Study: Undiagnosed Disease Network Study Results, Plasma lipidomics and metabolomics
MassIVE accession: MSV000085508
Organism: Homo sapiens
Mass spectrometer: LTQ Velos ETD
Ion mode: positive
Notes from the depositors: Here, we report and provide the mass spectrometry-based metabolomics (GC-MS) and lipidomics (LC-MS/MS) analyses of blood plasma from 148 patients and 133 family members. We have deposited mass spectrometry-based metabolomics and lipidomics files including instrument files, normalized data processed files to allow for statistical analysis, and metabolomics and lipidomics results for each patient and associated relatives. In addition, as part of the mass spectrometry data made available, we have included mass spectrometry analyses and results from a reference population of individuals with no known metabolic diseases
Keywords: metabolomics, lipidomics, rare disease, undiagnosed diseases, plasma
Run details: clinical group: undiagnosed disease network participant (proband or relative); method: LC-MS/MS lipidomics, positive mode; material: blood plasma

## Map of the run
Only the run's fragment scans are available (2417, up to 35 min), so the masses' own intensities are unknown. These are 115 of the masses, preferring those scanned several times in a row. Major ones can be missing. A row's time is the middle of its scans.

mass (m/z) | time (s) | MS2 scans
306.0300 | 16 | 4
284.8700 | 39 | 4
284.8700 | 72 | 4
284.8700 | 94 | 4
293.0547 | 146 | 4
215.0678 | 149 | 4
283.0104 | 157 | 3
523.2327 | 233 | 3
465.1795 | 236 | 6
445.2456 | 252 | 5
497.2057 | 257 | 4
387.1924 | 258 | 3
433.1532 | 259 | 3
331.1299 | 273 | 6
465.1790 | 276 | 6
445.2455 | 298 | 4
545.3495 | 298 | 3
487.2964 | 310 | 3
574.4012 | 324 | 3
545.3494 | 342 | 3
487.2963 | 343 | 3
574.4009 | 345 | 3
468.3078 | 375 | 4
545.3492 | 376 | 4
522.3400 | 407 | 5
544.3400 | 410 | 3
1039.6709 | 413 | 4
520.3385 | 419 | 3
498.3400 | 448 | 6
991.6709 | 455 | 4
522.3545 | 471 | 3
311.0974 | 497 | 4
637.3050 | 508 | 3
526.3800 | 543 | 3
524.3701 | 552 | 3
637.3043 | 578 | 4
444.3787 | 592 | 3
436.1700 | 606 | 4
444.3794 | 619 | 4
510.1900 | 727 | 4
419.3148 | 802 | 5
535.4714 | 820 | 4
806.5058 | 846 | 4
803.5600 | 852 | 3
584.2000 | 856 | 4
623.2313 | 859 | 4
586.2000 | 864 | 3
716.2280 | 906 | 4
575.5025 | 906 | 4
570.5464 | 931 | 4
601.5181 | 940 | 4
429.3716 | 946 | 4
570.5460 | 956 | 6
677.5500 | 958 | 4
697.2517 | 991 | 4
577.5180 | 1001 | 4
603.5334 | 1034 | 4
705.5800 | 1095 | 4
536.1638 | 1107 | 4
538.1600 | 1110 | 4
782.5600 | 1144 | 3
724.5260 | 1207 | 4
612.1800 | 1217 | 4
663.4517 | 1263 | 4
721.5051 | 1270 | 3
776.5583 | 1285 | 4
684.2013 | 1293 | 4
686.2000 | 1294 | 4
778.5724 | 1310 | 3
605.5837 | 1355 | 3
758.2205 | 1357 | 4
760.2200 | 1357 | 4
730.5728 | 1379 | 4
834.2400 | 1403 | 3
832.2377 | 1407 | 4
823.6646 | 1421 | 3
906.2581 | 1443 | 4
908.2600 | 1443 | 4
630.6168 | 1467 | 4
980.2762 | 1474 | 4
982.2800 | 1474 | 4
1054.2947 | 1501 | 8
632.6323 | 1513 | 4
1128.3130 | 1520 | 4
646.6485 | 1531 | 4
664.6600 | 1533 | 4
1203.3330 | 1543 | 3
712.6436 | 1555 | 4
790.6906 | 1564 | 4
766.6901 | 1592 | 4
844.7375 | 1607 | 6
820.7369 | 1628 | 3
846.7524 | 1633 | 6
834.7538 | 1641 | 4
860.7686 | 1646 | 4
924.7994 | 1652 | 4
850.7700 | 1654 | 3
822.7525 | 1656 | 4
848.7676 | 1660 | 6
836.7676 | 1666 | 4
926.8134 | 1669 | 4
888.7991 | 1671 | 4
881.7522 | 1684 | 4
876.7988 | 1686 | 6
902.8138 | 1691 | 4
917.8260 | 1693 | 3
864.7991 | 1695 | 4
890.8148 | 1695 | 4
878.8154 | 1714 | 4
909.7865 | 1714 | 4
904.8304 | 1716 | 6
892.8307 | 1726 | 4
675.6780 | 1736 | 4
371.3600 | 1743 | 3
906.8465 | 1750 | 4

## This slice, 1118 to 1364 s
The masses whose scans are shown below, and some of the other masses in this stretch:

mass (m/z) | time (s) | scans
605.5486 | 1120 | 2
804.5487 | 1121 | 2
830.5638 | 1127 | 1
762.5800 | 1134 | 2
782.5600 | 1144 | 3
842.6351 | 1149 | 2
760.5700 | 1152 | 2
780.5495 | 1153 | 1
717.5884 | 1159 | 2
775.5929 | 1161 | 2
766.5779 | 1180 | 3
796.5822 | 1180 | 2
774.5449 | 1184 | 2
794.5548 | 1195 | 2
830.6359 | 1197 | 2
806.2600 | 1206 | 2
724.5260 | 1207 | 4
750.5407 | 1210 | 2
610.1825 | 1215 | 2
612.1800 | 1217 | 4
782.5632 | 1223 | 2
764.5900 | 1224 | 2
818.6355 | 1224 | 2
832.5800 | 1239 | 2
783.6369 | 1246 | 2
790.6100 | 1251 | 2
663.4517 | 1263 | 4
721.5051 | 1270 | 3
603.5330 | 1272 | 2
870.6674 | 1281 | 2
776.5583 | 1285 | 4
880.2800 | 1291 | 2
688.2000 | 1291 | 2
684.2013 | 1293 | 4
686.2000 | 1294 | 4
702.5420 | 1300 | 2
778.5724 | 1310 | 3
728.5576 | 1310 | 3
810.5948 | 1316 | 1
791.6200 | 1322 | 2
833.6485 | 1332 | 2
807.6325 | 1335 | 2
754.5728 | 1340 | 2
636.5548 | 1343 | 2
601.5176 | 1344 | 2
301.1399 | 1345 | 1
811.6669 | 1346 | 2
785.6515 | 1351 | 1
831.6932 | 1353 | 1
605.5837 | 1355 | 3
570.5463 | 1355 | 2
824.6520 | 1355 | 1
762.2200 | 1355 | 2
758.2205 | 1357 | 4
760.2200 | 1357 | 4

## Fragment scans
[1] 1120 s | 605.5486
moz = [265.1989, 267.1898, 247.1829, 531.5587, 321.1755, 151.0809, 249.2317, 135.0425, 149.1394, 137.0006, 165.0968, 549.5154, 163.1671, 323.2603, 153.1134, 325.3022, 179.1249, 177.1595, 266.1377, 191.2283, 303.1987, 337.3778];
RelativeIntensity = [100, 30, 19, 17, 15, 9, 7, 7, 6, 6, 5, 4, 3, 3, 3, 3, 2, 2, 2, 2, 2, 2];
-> The ion is C39H73O4+. A better scan would help confirm this. Much of the strong signal is not assigned to this ion.

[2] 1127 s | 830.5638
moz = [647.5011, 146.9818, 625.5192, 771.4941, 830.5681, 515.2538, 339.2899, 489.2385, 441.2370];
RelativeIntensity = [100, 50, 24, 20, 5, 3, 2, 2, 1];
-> Neutral losses: C3H9N to 771.4941. Peaks explained: 625.5192 C41H69O4+, 146.9818 C2H5NaO4P+. Likely formula C46H82NO8P ([M+Na]+, ion C46H82NNaO8P+). Confidence 0.78. Likely class: Glycerophospholipids.

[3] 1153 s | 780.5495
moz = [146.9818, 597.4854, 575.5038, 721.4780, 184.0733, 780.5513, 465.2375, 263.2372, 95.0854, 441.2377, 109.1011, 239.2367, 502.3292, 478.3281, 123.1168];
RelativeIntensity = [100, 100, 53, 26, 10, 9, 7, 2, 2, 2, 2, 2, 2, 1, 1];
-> Neutral losses: C3H9N to 721.4780. Likely formula C42H80NO8P ([M+Na]+, ion C42H80NNaO8P+). Confidence 0.83. Likely class: Glycerophospholipids.

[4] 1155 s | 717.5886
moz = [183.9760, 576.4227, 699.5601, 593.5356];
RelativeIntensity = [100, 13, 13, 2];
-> Tentative composition C40H82N2O6P+. A better scan would help confirm this.

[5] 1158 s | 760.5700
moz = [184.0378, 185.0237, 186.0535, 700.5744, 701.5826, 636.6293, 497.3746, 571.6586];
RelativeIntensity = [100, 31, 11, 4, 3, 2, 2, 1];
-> Tentative composition C45H78NO8+. A better scan would help confirm this.

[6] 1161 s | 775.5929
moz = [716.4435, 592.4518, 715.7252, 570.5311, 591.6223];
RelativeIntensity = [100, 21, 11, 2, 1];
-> Tentative composition C42H84N2O8P+. Much of the strong signal is not assigned to this ion.

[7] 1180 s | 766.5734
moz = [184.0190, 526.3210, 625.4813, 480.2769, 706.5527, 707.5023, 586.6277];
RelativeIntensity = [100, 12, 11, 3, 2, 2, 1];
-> Tentative composition C44H81NO7P+. A better scan would help confirm this. Much of the strong signal is not assigned to this ion.

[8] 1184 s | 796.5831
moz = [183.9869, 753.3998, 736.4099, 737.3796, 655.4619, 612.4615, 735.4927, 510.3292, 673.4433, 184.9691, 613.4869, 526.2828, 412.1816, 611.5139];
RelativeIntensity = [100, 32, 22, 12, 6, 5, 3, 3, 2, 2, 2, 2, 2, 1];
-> Tentative composition C45H83NO8P+. A better scan would help confirm this.

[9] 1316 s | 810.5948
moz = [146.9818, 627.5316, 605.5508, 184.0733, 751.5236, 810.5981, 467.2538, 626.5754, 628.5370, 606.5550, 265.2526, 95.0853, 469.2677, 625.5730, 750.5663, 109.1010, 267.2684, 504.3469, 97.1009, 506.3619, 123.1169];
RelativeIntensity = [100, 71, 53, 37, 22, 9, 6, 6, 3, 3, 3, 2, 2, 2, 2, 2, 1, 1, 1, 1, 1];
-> Neutral losses: C3H9N to 751.5236. The ion is C44H86NNaO8P+. A better scan would help confirm this. Confidence 0.93.

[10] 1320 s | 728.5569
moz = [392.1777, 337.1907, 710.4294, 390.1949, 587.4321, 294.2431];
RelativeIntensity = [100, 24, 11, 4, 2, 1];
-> The ion is C41H79NO7P+. A better scan would help confirm this.

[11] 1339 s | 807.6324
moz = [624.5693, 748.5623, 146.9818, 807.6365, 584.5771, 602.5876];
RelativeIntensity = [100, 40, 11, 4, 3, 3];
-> Neutral losses: C3H9N to 748.5623. Tentatively the lipid SM 40:2;O2 (C45H89N2O6P, [M+Na]+). Confidence 0.51.

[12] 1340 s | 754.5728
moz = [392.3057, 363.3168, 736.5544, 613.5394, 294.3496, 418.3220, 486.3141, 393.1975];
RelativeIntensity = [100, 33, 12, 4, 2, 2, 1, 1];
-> Tentative composition C43H81NO7P+. Confidence 0.50.

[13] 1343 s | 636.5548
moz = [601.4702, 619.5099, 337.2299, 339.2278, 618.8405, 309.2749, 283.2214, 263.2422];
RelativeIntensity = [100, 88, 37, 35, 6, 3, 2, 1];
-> Tentative composition C39H74NO5+. A better scan would help confirm this. Much of the strong signal is not assigned to this ion.

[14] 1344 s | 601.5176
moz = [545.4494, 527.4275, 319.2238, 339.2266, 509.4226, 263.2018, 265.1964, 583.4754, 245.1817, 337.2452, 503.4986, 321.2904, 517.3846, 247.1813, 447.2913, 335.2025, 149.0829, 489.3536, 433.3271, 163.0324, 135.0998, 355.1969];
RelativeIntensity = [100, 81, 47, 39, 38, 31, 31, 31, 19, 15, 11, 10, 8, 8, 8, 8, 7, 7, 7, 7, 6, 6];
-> Tentative composition C39H69O4+. A better scan would help confirm this. Much of the strong signal is not assigned to this ion.

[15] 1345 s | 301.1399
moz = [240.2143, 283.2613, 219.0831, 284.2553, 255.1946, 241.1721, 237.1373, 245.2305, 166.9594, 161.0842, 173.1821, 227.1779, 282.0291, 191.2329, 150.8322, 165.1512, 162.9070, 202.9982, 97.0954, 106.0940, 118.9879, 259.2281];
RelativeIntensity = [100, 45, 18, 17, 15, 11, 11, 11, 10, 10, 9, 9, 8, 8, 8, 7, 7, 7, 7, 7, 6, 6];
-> The ion is C16H22NaO4+. This ion alone may not settle the call.

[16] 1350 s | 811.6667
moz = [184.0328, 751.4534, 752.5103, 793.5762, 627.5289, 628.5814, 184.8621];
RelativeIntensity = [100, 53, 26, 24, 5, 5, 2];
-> Tentative composition C47H92N2O6P+. A better scan would help confirm this. Much of the strong signal is not assigned to this ion.

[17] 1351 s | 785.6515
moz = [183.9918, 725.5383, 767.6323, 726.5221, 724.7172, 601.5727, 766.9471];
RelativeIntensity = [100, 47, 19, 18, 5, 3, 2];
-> Tentative composition C45H90N2O6P+. Confidence 0.73.

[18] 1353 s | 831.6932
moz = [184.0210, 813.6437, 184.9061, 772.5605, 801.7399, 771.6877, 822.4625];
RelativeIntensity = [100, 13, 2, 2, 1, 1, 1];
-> Tentative composition C47H96N2O7P+. A better scan would help confirm this. Much of the strong signal is not assigned to this ion.

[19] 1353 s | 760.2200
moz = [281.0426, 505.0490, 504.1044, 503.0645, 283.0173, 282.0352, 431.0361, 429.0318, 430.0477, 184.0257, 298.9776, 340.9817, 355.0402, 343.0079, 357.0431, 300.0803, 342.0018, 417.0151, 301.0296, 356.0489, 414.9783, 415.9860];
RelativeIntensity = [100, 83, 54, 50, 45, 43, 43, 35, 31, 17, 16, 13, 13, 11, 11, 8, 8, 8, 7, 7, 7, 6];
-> Likely siloxane background ion. A better scan would help confirm this. Confidence 0.93.

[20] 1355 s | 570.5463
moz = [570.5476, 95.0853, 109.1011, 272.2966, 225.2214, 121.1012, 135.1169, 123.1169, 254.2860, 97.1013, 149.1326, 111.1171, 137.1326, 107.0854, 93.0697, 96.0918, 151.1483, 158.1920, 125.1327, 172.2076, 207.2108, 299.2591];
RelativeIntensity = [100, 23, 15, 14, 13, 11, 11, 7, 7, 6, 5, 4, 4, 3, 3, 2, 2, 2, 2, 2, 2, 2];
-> By mass alone: 135.1169 C10H15+, 123.1169 C9H15+, 121.1012 C9H13+, 109.1011 C8H13+, 95.0853 C7H11+.

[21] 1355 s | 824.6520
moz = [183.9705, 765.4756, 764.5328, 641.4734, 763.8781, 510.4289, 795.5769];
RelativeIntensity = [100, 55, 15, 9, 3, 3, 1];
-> Tentative composition C48H91NO7P+. A better scan would help confirm this. Much of the strong signal is not assigned to this ion.

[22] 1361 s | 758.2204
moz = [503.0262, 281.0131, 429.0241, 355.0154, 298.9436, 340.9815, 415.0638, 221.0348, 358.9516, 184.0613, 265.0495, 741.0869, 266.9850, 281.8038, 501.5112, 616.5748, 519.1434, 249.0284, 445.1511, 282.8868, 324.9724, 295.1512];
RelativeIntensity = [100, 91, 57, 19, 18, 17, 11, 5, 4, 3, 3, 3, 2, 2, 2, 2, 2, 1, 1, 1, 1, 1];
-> Likely siloxane background ion. A better scan would help confirm this. Confidence 0.93.

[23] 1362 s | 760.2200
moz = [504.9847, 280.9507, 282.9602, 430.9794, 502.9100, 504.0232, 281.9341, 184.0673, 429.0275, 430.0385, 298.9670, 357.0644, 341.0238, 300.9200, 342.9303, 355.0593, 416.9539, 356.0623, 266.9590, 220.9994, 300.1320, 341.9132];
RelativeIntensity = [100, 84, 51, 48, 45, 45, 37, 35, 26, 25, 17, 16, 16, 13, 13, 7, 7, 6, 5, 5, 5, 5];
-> Likely siloxane background ion. A better scan would help confirm this. Confidence 0.93.

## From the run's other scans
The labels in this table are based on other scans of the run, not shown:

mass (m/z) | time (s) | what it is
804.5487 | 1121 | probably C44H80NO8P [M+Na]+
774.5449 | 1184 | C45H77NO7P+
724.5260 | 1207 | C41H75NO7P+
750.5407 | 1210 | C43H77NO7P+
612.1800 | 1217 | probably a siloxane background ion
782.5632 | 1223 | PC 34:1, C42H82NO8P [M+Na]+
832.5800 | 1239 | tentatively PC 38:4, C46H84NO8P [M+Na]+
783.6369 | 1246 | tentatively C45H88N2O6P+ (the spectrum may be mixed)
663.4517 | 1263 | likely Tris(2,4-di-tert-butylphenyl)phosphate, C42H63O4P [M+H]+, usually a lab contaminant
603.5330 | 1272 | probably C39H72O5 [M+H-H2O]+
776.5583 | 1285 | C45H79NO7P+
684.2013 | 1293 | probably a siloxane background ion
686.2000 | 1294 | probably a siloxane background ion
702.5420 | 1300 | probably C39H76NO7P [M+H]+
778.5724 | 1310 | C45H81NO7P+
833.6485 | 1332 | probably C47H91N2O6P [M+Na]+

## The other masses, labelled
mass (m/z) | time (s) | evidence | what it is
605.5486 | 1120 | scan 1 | probably C39H73O4+ (the spectrum may be mixed)
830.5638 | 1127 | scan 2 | probably C46H82NO8P [M+Na]+
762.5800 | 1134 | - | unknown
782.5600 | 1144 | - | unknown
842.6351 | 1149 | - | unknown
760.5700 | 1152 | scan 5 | tentatively C45H78NO8+
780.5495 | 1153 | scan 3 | probably C42H80NO8P [M+Na]+
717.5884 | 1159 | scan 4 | tentatively C40H82N2O6P+
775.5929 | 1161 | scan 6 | tentatively C42H84N2O8P+ (the spectrum may be mixed)
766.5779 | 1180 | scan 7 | tentatively C44H81NO7P+ (the spectrum may be mixed)
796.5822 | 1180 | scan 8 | tentatively C45H83NO8P+
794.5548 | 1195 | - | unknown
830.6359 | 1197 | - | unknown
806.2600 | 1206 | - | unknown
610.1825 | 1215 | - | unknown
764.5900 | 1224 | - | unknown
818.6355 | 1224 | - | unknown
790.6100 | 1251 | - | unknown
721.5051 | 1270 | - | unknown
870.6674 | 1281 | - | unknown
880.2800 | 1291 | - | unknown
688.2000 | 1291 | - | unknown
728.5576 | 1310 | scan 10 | probably C41H79NO7P+
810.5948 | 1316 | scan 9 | probably C44H86NNaO8P+
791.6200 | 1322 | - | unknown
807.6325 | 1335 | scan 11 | tentatively SM 40:2;O2, C45H89N2O6P [M+Na]+
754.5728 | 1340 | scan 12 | tentatively C43H81NO7P+
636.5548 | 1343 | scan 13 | tentatively C39H74NO5+ (the spectrum may be mixed)
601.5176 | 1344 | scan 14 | tentatively C39H69O4+ (the spectrum may be mixed)
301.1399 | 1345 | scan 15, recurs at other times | probably C16H22NaO4+ (perhaps background, or a peak's tail)
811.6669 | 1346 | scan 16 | tentatively C47H92N2O6P+ (the spectrum may be mixed)
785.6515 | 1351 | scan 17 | tentatively C45H90N2O6P+
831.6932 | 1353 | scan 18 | tentatively C47H96N2O7P+ (the spectrum may be mixed)
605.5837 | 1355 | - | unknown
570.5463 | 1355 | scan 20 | unknown
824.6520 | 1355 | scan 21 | tentatively C48H91NO7P+ (the spectrum may be mixed)
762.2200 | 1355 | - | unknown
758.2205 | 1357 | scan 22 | probably a siloxane background ion
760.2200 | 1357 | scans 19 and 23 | probably a siloxane background ion